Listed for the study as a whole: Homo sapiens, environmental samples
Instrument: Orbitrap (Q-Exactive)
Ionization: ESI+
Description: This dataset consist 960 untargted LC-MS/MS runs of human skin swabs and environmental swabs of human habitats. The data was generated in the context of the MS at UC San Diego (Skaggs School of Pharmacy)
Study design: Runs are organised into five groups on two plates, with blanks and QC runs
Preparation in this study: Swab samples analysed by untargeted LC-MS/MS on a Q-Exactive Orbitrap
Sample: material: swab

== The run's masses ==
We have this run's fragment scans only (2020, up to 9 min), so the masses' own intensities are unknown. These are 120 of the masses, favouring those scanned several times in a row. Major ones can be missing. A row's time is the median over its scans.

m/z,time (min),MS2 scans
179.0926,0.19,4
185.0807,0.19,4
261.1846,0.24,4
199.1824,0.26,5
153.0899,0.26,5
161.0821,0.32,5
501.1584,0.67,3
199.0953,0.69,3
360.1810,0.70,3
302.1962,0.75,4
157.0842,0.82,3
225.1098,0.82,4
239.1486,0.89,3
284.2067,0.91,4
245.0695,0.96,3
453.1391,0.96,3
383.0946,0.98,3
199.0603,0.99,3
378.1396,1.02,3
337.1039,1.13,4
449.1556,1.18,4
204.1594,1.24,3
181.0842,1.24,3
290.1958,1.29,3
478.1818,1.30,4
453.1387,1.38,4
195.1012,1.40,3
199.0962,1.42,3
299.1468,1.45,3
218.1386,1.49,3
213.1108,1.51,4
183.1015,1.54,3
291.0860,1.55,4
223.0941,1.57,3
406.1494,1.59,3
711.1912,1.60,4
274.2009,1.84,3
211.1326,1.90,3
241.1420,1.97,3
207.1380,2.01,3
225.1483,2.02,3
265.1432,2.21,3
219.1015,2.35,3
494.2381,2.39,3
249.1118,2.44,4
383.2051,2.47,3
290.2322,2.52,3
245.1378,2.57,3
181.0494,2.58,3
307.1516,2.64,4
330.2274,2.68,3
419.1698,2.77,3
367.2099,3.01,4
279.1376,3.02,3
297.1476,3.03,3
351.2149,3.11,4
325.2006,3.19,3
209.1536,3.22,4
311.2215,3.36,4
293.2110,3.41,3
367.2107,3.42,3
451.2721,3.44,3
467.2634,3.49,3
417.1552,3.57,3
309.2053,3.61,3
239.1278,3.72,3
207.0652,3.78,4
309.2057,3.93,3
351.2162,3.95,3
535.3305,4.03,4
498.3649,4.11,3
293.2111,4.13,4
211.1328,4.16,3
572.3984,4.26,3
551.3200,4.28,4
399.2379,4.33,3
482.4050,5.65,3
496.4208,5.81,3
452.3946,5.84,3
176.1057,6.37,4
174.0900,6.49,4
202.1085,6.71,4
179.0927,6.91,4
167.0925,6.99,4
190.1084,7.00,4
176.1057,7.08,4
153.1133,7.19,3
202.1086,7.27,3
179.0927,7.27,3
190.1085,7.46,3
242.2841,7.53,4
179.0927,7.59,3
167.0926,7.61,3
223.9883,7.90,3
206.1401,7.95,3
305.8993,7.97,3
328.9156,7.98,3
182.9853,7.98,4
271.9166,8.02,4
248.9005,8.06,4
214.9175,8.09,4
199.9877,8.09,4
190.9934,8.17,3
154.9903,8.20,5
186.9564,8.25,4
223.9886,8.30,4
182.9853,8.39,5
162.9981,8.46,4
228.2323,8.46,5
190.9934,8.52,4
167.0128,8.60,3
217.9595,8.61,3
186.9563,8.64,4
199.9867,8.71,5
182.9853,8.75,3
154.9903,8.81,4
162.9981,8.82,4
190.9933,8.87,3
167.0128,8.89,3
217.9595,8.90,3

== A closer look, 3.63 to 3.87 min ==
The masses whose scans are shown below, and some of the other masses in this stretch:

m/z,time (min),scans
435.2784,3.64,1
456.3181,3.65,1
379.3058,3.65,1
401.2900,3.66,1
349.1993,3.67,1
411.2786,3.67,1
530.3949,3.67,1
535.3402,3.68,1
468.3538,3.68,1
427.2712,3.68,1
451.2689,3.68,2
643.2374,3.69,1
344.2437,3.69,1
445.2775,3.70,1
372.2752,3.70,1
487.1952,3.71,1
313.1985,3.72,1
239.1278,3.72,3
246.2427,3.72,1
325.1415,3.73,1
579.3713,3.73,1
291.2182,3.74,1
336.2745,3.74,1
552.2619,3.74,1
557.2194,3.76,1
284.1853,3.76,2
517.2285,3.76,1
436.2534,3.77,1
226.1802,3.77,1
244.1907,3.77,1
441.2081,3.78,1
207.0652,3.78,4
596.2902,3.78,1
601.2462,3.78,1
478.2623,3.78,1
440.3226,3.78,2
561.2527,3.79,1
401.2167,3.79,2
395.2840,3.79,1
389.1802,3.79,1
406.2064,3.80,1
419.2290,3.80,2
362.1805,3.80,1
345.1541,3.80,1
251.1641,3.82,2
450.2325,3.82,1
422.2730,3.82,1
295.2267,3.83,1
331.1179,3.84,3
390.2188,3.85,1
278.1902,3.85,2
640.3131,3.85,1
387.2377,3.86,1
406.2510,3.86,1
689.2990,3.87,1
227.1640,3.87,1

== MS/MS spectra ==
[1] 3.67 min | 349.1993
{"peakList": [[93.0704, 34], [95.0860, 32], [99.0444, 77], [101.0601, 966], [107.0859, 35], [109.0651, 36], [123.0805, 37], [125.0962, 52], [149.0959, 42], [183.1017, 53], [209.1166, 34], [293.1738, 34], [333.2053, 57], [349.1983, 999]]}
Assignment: Candidate ion formulas, none certain: C20H29O5+ 0.84. If C20H29O5+: assigned ions: 183.1017 C10H15O3+, 149.0959 C10H13O+, 101.0601 C5H9O2+, 99.0444 C5H7O2+.

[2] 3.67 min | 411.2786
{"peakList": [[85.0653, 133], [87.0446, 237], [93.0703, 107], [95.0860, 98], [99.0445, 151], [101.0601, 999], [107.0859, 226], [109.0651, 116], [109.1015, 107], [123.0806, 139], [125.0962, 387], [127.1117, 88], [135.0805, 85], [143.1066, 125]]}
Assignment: By mass alone: 143.1066 C8H15O2+, 127.1117 C8H15O+, 109.1015 C8H13+, 109.0651 C7H9O+, 107.0859 C8H11+, 101.0601 C5H9O2+, 99.0445 C5H7O2+, 95.0860 C7H11+, 93.0703 C7H9+, 87.0446 C4H7O2+, 85.0653 C5H9O+.

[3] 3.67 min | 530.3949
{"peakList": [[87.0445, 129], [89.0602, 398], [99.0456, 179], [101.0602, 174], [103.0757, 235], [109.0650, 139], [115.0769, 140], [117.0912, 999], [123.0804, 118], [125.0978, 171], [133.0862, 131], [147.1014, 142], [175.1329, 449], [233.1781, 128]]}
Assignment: By mass alone: 147.1014 C7H15O3+, 133.0862 C6H13O3+, 117.0912 C6H13O2+, 109.0650 C7H9O+, 103.0757 C5H11O2+, 101.0602 C5H9O2+, 89.0602 C4H9O2+, 87.0445 C4H7O2+. Commonly read as 89.0602 (polyethylene glycol unit), though other structures fit.

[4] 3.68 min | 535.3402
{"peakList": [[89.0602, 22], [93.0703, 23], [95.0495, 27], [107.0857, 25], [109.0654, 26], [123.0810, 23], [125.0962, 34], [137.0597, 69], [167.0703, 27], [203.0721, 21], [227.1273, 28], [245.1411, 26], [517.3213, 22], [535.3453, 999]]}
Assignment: By mass alone: 109.0654 C7H9O+, 107.0857 C8H11+, 95.0495 C6H7O+, 93.0703 C7H9+, 89.0602 C4H9O2+. Commonly read as 89.0602 (polyethylene glycol unit), though other structures fit.

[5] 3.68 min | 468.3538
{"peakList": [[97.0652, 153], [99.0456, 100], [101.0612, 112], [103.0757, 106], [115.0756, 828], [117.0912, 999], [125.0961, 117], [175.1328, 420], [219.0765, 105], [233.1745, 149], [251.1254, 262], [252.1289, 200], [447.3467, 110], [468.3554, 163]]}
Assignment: By mass alone: 117.0912 C6H13O2+, 115.0756 C6H11O2+, 103.0757 C5H11O2+, 97.0652 C6H9O+.

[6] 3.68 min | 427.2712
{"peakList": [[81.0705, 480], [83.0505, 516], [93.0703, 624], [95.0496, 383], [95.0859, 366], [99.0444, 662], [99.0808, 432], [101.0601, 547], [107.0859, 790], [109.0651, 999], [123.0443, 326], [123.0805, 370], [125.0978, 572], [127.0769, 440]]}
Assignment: By mass alone: 123.0443 C7H7O2+, 109.0651 C7H9O+, 107.0859 C8H11+, 101.0601 C5H9O2+, 99.0808 C6H11O+, 99.0444 C5H7O2+, 95.0859 C7H11+, 95.0496 C6H7O+, 93.0703 C7H9+, 81.0705 C6H9+.

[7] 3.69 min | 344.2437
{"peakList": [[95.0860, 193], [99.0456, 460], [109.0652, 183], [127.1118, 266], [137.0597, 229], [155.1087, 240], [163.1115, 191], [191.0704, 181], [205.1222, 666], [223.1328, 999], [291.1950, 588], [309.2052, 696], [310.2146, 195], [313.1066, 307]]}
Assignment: Ion C18H34NO5+, likely [M+NH4]+ of C18H30O5; structure open. Some main peaks are unassigned, so the spectrum may be mixed.

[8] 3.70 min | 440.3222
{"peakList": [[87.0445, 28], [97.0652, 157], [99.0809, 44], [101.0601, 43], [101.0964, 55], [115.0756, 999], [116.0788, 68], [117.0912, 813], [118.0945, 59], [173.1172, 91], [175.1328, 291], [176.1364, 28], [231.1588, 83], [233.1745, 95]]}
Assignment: Ion C21H46NO8+, likely [M+NH4]+ of C21H42O8; structure open. (p = 0.97).
Candidates for C21H42O8 [M+NH4]+, with the chance of each: 0.13 CC(O)COC(C)COC(C)COC(C)COC(C)COC(C)COCC1CO1 (in silico) | 0.87 none of these
Peaks: 233.1745 C12H25O4+ | 231.1588 C12H23O4+ | 175.1328 C9H19O3+ | 173.1172 C9H17O3+ | 117.0912 C6H13O2+ | 115.0756 C6H11O2+ | 101.0964 C6H13O+ | 101.0601 C5H9O2+ | 99.0809 C6H11O+ | 97.0652 C6H9O+

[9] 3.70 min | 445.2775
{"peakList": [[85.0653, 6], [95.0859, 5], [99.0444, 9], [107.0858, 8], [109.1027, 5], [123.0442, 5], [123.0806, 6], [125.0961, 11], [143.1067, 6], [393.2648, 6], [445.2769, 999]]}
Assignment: Ion C21H42NaO8+, likely [M+Na]+ of C21H42O8; structure open. Another ion of the same compound would help confirm this. (p = 0.72).
Peaks: 445.2769 C21H42NaO8+ precursor | 143.1067 C8H15O2+ | 123.0442 C7H7O2+ | 107.0858 C8H11+ | 99.0444 C5H7O2+ | 95.0859 C7H11+ | 85.0653 C5H9O+

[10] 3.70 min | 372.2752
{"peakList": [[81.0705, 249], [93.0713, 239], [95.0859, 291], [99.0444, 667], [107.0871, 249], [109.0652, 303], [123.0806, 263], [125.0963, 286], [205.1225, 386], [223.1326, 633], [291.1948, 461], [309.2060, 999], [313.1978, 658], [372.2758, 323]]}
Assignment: Ion C20H38NO5+, likely [M+NH4]+ of C20H34O5; structure open. A better scan would help confirm this. (p = 0.73).
Peaks: 372.2758 C20H38NO5+ precursor | 309.2060 C18H29O4+ | 291.1948 C18H27O3+ | 109.0652 C7H9O+ | 99.0444 C5H7O2+ | 95.0859 C7H11+ | 81.0705 C6H9+

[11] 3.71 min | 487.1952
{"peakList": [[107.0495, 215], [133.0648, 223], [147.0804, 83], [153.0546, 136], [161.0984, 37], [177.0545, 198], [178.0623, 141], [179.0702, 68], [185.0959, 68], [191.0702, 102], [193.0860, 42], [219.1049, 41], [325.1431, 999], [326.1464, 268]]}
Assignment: Best ion formula, uncertain: C26H31O9+. A better scan would help confirm this. (p = 0.73).
Peaks: 325.1431 C20H21O4+ | 193.0860 C11H13O3+ | 191.0702 C11H11O3+ | 185.0959 C13H13O+ | 179.0702 C10H11O3+ | 178.0623 C10H10O3+• | 177.0545 C10H9O3+ | 153.0546 C8H9O3+ | 147.0804 C10H11O+ | 133.0648 C9H9O+ | 107.0495 C7H7O+

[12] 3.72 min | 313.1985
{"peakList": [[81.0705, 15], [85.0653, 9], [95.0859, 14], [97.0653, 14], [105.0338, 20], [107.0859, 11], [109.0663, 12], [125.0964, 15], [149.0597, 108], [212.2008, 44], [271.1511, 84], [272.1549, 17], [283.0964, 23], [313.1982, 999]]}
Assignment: Best ion formula, uncertain: C15H30NaO5+. Another ion of the same compound would help confirm this.

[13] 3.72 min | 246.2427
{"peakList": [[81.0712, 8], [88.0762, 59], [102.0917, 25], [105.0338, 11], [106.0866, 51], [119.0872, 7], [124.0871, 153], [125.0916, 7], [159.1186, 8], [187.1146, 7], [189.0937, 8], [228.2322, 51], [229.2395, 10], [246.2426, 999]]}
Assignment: Composition C14H32NO2+; not identified further. (p = 0.97).
Peaks: 246.2426 C14H32NO2+ precursor | 228.2322 C14H30NO+ (loss of H2O)

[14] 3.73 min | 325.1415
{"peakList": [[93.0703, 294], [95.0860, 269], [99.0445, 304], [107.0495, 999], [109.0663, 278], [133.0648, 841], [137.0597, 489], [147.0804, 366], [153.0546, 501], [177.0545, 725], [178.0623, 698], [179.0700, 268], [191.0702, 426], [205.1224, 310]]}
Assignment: By mass alone: 153.0546 C8H9O3+, 107.0495 C7H7O+, 99.0445 C5H7O2+, 95.0860 C7H11+, 93.0703 C7H9+.

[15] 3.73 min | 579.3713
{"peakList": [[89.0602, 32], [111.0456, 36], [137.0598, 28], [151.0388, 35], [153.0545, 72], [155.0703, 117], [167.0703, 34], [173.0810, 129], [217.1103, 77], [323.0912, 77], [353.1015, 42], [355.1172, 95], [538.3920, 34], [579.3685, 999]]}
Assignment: Best ion formula, uncertain: C27H56NaO11+. Another ion of the same compound would help confirm this.

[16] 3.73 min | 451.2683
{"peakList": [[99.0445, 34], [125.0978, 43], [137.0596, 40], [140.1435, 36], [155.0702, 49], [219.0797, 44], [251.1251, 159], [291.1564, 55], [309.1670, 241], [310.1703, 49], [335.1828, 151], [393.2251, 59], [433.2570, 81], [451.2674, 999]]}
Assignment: Mass differences fit H2O to 433.2570. By mass alone: 155.0702 C8H11O3+, 140.1435 C9H18N+, 99.0445 C5H7O2+.

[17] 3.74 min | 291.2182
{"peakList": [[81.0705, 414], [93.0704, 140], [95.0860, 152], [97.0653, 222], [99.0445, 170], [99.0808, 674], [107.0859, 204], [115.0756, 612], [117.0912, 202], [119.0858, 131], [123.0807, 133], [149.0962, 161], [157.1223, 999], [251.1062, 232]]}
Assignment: By mass alone: 157.1223 C9H17O2+, 117.0912 C6H13O2+, 115.0756 C6H11O2+, 99.0808 C6H11O+, 81.0705 C6H9+.

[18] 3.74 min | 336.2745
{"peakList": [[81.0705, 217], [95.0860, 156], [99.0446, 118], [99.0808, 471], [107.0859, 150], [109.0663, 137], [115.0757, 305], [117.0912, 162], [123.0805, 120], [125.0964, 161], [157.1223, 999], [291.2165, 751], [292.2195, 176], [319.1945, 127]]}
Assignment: Best ion formula, uncertain: C17H38NO5+. The call may need more than this one scan. (p = 0.54).
Peaks: 291.2165 C15H31O5+ (loss of C2H7N) | 157.1223 C9H17O2+ | 117.0912 C6H13O2+ | 115.0757 C6H11O2+ | 107.0859 C8H11+ | 99.0808 C6H11O+ | 99.0446 C5H7O2+ | 95.0860 C7H11+ | 81.0705 C6H9+

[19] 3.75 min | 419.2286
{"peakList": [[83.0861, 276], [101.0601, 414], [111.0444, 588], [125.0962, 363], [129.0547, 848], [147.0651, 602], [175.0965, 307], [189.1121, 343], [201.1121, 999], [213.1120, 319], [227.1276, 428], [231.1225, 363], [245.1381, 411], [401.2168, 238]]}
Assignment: Tentatively (AA-BD)2 linear, O=C(O)CCCCC(=O)OCCCCOC(=O)CCCCC(=O)OCCCCO or a related isomer (C20H34O9, [M+H]+). (p = 0.56).
Candidates for C20H34O9 [M+H]+, with the chance of each: 0.30 (AA-BD)2 linear, O=C(O)CCCCC(=O)OCCCCOC(=O)CCCCC(=O)OCCCCO | 0.70 none of these
Peaks: 401.2168 C20H33O8+ (loss of H2O) | 245.1381 C12H21O5+ | 231.1225 C11H19O5+ | 227.1276 C12H19O4+ | 213.1120 C11H17O4+ | 201.1121 C10H17O4+ | 189.1121 C9H17O4+ | 175.0965 C8H15O4+ | 147.0651 C6H11O4+ | 129.0547 C6H9O3+ | 111.0444 C6H7O2+ | 101.0601 C5H9O2+ | 83.0861 C6H11+

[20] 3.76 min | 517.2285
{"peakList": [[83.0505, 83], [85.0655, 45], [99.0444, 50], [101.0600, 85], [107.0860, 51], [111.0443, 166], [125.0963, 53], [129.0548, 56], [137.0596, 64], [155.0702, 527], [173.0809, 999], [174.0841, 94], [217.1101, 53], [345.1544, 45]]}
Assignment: Ion C24H37O12+, likely [M+H]+ of C24H36O12; structure open. (p = 0.77).
Candidates for C24H36O12 [M+H]+, with the chance of each: 0.20 O=C1CCCCC(=O)OCCOC(=O)CCCCC(=O)OCCOC(=O)CCCCC(=O)OCCO1 (in silico) | 0.80 none of these
Peaks: 345.1544 C16H25O8+ | 173.0809 C8H13O4+ | 155.0702 C8H11O3+ | 137.0596 C8H9O2+ | 129.0548 C6H9O3+ | 111.0443 C6H7O2+ | 107.0860 C8H11+ | 101.0600 C5H9O2+ | 99.0444 C5H7O2+ | 85.0655 C5H9O+

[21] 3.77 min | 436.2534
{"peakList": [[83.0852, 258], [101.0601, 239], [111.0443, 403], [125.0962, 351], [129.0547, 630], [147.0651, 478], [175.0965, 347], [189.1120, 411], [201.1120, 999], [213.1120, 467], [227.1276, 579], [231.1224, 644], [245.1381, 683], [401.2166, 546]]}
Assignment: Best ion formula, uncertain: C20H38NO9+.
Peaks: 401.2166 C20H33O8+ (loss of H2O + NH3) | 245.1381 C12H21O5+ | 231.1224 C11H19O5+ | 227.1276 C12H19O4+ | 213.1120 C11H17O4+ | 201.1120 C10H17O4+ | 189.1120 C9H17O4+ | 175.0965 C8H15O4+ | 147.0651 C6H11O4+ | 129.0547 C6H9O3+ | 111.0443 C6H7O2+ | 101.0601 C5H9O2+ | 83.0852 C6H11+

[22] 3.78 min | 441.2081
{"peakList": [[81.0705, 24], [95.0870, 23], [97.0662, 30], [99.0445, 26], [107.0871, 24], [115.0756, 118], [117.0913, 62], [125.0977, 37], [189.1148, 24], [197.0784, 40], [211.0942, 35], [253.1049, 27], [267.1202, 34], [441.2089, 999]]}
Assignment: Best ion formula, uncertain: C20H34NaO9+.
Peaks: 441.2089 C20H34NaO9+ precursor | 267.1202 C12H20NaO5+ | 253.1049 C11H18NaO5+ | 211.0942 C9H16NaO4+ | 197.0784 C8H14NaO4+ | 117.0913 C6H13O2+ | 115.0756 C6H11O2+ | 99.0445 C5H7O2+ | 81.0705 C6H9+

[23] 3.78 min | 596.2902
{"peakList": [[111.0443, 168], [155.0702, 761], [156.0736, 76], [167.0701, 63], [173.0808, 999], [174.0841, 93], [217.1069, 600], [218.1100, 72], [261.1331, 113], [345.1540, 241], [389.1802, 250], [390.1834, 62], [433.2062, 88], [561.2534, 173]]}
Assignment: Ion C26H46NO14+, likely [M+NH4]+ of C26H42O14; structure open. (p = 0.91). Likely class: Carboxylic acids and derivatives.
Candidates for C26H42O14 [M+NH4]+, with the chance of each: 0.19 O=C(O)CCCCC(=O)OCCOCCOC(=O)CCCCC(=O)OCCOCCOC(=O)CCCCC(=O)O (in silico) | 0.81 none of these
Peaks: 561.2534 C26H41O13+ (loss of H2O + NH3) | 433.2062 C20H33O10+ | 389.1802 C18H29O9+ | 345.1540 C16H25O8+ | 261.1331 C12H21O6+ | 217.1069 C10H17O5+ | 173.0808 C8H13O4+ | 167.0701 C9H11O3+ | 155.0702 C8H11O3+ | 111.0443 C6H7O2+

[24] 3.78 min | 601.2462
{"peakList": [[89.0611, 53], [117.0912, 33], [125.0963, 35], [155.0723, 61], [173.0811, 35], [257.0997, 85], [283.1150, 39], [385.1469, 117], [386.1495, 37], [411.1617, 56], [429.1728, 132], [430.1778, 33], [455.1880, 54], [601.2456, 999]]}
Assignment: Appears at about the same time as scan 23, and the two masses fit one molecule, C26H42O14, as [M+NH4]+ there and [M+Na]+ here. The ion is then C26H42NaO14+.

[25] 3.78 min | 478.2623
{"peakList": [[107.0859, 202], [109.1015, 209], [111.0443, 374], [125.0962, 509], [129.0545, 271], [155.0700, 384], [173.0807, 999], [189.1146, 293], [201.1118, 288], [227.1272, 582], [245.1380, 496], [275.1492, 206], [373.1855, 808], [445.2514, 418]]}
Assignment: Candidate ion formulas, none certain: C26H40NO5S+ 0.66; C22H40NO10+ 0.13; C20H41NNaO10+ 0.09. If C26H40NO5S+: fragments: 245.1380 C12H21O5+, 227.1272 C12H19O4+, 201.1118 C10H17O4+, 173.0807 C8H13O4+, 155.0700 C8H11O3+, 129.0545 C6H9O3+, 111.0443 C6H7O2+, 109.1015 C8H13+, 107.0859 C8H11+.

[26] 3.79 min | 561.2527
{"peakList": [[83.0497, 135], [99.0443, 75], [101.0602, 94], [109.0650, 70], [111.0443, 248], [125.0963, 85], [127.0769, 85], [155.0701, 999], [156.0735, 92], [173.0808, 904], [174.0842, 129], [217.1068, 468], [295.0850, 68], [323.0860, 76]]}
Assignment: Appears at about the same time as scan 23, and together they fit one molecule, C26H42O14, as [M+NH4]+ there and [M+H-H2O]+ here. The ion is then C26H41O13+.
Peaks: 217.1068 C10H17O5+ | 173.0808 C8H13O4+ | 155.0701 C8H11O3+ | 111.0443 C6H7O2+ | 109.0650 C7H9O+ | 101.0602 C5H9O2+ | 99.0443 C5H7O2+ | 83.0497 C5H7O+

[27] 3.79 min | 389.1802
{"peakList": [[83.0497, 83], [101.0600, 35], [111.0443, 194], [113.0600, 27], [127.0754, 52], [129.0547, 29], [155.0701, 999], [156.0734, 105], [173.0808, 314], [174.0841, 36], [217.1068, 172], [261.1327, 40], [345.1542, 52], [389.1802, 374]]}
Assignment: Tentatively 1,4,7,14,17-pentaoxacyclotricosane-8,13,18,23-tetrone, O=C1CCCCC(=O)OCCOC(=O)CCCCC(=O)OCCOCCO1 or a related isomer (C18H28O9, [M+H]+). (p = 0.52).
Candidates for C18H28O9 [M+H]+, with the chance of each: 0.38 1,4,7,14,17-pentaoxacyclotricosane-8,13,18,23-tetrone, O=C1CCCCC(=O)OCCOC(=O)CCCCC(=O)OCCOCCO1 | 0.62 none of these
Peaks: 389.1802 C18H29O9+ precursor | 345.1542 C16H25O8+ (loss of C2H4O) | 261.1327 C12H21O6+ | 217.1068 C10H17O5+ | 173.0808 C8H13O4+ | 155.0701 C8H11O3+ | 127.0754 C7H11O2+ | 111.0443 C6H7O2+ | 83.0497 C5H7O+

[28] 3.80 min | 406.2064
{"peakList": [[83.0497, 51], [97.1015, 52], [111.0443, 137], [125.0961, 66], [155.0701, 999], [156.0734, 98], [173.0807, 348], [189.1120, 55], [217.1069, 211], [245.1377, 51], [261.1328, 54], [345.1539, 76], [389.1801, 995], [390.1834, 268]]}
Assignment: Elutes with scan 27, and the two masses fit one molecule, C18H28O9, as [M+H]+ there and [M+NH4]+ here. [M+NH4]+ of C18H28O9; best candidate, uncertain: 1,4,7,14,17-pentaoxacyclotricosane-8,13,18,23-tetrone, O=C1CCCCC(=O)OCCOC(=O)CCCCC(=O)OCCOCCO1. (p = 0.64). Likely class: Carboxylic acids and derivatives.
Candidates for C18H28O9 [M+NH4]+, with the chance of each: 0.64 1,4,7,14,17-pentaoxacyclotricosane-8,13,18,23-tetrone, O=C1CCCCC(=O)OCCOC(=O)CCCCC(=O)OCCOCCO1 | 0.36 none of these
Peaks: 389.1801 C18H29O9+ (loss of NH3) | 345.1539 C16H25O8+ (loss of C2H7NO) | 261.1328 C12H21O6+ | 245.1377 C12H21O5+ | 217.1069 C10H17O5+ | 189.1120 C9H17O4+ | 173.0807 C8H13O4+ | 155.0701 C8H11O3+ | 111.0443 C6H7O2+ | 97.1015 C7H13+ | 83.0497 C5H7O+

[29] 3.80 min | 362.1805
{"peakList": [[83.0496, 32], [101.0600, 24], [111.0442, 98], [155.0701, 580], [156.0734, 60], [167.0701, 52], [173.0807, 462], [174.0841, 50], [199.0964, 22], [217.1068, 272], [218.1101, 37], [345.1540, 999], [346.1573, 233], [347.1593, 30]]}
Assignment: [M+NH4]+ of C16H24O8; best candidate, uncertain: 1,4,11,14-tetraoxacycloicosane-5,10,15,20-tetrone, O=C1CCCCC(=O)OCCOC(=O)CCCCC(=O)OCCO1. (p = 0.53). Likely class: Carboxylic acids and derivatives.
Candidates for C16H24O8 [M+NH4]+, with the chance of each: 0.53 1,4,11,14-tetraoxacycloicosane-5,10,15,20-tetrone, O=C1CCCCC(=O)OCCOC(=O)CCCCC(=O)OCCO1 | 0.03 1,6,11,16-tetraoxacycloicosane-2,5,12,15-tetrone, O=C1CCC(=O)OCCCCOC(=O)CCC(=O)OCCCCO1 | 0.44 none of these
Peaks: 345.1540 C16H25O8+ (loss of NH3) | 217.1068 C10H17O5+ | 173.0807 C8H13O4+ | 167.0701 C9H11O3+ | 155.0701 C8H11O3+ | 111.0442 C6H7O2+

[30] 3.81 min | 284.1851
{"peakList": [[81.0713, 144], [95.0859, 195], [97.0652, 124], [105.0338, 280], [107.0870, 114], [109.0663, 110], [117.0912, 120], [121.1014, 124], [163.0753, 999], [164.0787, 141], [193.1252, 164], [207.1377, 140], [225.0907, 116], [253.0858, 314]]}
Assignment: Best ion formula, uncertain: C15H26NO4+. Some main peaks are unassigned, so the spectrum may be mixed.

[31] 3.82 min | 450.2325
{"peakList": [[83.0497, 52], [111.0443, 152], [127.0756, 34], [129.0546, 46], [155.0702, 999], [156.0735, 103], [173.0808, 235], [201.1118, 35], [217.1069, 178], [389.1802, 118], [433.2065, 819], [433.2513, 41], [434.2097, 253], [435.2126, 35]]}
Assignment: Likely 1,4,7,14,17,20-hexaoxacyclohexacosane-8,13,21,26-tetrone, O=C1CCCCC(=O)OCCOCCOC(=O)CCCCC(=O)OCCOCCO1 (C20H32O10, [M+NH4]+). (p = 0.73). Likely class: Carboxylic acids and derivatives.
Candidates for C20H32O10 [M+NH4]+, with the chance of each: 0.73 1,4,7,14,17,20-hexaoxacyclohexacosane-8,13,21,26-tetrone, O=C1CCCCC(=O)OCCOCCOC(=O)CCCCC(=O)OCCOCCO1 | 0.27 none of these
Peaks: 433.2065 C20H33O10+ (loss of NH3) | 389.1802 C18H29O9+ (loss of C2H7NO) | 217.1069 C10H17O5+ | 173.0808 C8H13O4+ | 155.0702 C8H11O3+ | 129.0546 C6H9O3+ | 111.0443 C6H7O2+ | 83.0497 C5H7O+

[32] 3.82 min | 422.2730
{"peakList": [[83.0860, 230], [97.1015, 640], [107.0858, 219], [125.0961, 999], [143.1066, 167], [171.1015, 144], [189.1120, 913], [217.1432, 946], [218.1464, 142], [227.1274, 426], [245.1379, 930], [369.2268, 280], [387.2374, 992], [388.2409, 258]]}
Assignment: Best ion formula, uncertain: C20H40NO8+.
Peaks: 387.2374 C20H35O7+ (loss of H2O + NH3) | 369.2268 C20H33O6+ (loss of 2 H2O + NH3) | 245.1379 C12H21O5+ | 227.1274 C12H19O4+ | 217.1432 C11H21O4+ | 189.1120 C9H17O4+ | 171.1015 C9H15O3+ | 143.1066 C8H15O2+ | 107.0858 C8H11+ | 97.1015 C7H13+ | 83.0860 C6H11+

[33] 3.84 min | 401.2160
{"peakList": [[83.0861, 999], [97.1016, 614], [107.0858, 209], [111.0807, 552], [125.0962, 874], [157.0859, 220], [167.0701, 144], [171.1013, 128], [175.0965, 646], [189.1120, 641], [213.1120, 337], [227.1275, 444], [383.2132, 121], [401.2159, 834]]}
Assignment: Best ion formula, uncertain: C20H33O8+. (p = 0.70).
Peaks: 401.2159 C20H33O8+ precursor | 227.1275 C12H19O4+ | 213.1120 C11H17O4+ | 189.1120 C9H17O4+ | 175.0965 C8H15O4+ | 171.1013 C9H15O3+ | 167.0701 C9H11O3+ | 157.0859 C8H13O3+ | 111.0807 C7H11O+ | 107.0858 C8H11+ | 97.1016 C7H13+ | 83.0861 C6H11+

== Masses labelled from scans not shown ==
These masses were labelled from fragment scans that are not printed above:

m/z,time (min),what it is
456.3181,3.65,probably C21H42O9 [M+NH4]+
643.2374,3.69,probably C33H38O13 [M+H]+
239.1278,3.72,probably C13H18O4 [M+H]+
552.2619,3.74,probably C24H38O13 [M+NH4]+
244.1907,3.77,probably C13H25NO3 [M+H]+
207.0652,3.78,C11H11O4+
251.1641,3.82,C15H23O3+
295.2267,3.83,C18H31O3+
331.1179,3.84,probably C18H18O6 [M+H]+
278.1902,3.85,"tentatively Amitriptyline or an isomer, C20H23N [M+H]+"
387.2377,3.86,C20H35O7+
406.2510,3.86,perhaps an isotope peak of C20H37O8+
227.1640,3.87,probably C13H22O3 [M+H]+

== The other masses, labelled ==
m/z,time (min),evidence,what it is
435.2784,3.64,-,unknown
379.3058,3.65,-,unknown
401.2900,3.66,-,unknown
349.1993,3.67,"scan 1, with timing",probably [M+Na]+ of the molecule that gives 344.2437 (C18H30O5)
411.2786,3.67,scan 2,unknown
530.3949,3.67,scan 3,unknown
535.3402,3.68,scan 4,unknown
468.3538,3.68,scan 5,unknown
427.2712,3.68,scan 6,unknown
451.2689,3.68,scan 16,unknown
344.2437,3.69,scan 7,probably C18H30O5 [M+NH4]+ (the spectrum may be mixed)
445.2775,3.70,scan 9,probably C21H42O8 [M+Na]+
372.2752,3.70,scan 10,probably C20H34O5 [M+NH4]+
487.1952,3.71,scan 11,tentatively C26H31O9+
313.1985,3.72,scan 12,tentatively C15H30NaO5+
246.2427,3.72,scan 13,C14H32NO2+
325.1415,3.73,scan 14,unknown
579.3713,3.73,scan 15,tentatively C27H56NaO11+
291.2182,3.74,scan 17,unknown
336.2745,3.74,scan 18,tentatively C17H38NO5+
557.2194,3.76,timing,probably [M+Na]+ of the molecule that gives 552.2619 (C24H38O13)
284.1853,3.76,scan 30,tentatively C15H26NO4+ (the spectrum may be mixed)
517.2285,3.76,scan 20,probably C24H36O12 [M+H]+
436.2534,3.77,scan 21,tentatively C20H38NO9+
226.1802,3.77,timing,probably [M+H-H2O]+ of the molecule that gives 244.1907 (C13H25NO3)
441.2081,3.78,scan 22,tentatively C20H34NaO9+
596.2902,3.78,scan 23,probably C26H42O14 [M+NH4]+
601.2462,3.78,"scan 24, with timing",probably [M+Na]+ of the molecule that gives 596.2902 (C26H42O14)
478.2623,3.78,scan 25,unknown
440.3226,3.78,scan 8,probably C21H42O8 [M+NH4]+
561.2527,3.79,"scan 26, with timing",probably [M+H-H2O]+ of the molecule that gives 596.2902 (C26H42O14)
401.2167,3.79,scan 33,tentatively C20H33O8+
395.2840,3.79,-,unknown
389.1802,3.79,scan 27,"tentatively 1,4,7,14,17-pentaoxacyclotricosane-8,13,18,23-tetrone or an isomer, C18H28O9 [M+H]+, usually a lab contaminant"
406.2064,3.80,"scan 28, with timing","probably [M+NH4]+ of the molecule that gives 389.1802 (C18H28O9), usually a lab contaminant"
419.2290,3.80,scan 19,"tentatively (AA-BD)2 linear or an isomer, C20H34O9 [M+H]+, usually a lab contaminant"
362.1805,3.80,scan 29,"tentatively 1,4,11,14-tetraoxacycloicosane-5,10,15,20-tetrone, C16H24O8 [M+NH4]+, usually a lab contaminant"
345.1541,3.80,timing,"probably [M+H]+ of the molecule that gives 362.1805 (C16H24O8), usually a lab contaminant"
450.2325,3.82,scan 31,"likely 1,4,7,14,17,20-hexaoxacyclohexacosane-8,13,21,26-tetrone, C20H32O10 [M+NH4]+, usually a lab contaminant"
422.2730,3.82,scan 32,tentatively C20H40NO8+
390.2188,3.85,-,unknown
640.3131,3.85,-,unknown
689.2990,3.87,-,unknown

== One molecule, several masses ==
- At 3.69 min, 2 masses probably come from one molecule, C18H30O5: 344.2437 [M+NH4]+ and 349.1993 [M+Na]+.
- At 3.74 min, 2 masses probably come from one molecule, C24H38O13: 552.2619 [M+NH4]+ and 557.2194 [M+Na]+.
- At 3.77 min, 2 masses probably come from one molecule, C13H25NO3: 244.1907 [M+H]+ and 226.1802 [M+H-H2O]+.
- At 3.78 min, 3 masses probably come from one molecule, C26H42O14: 596.2902 [M+NH4]+, 601.2462 [M+Na]+ and 561.2527 [M+H-H2O]+.
- At 3.79 min, 2 masses probably come from one molecule, tentatively 1,4,7,14,17-pentaoxacyclotricosane-8,13,18,23-tetrone or an isomer (C18H28O9), usually a lab contaminant: 389.1802 [M+H]+ and 406.2064 [M+NH4]+.
- At 3.80 min, 2 masses probably come from one molecule, tentatively 1,4,11,14-tetraoxacycloicosane-5,10,15,20-tetrone (C16H24O8), usually a lab contaminant: 362.1805 [M+NH4]+ and 345.1541 [M+H]+.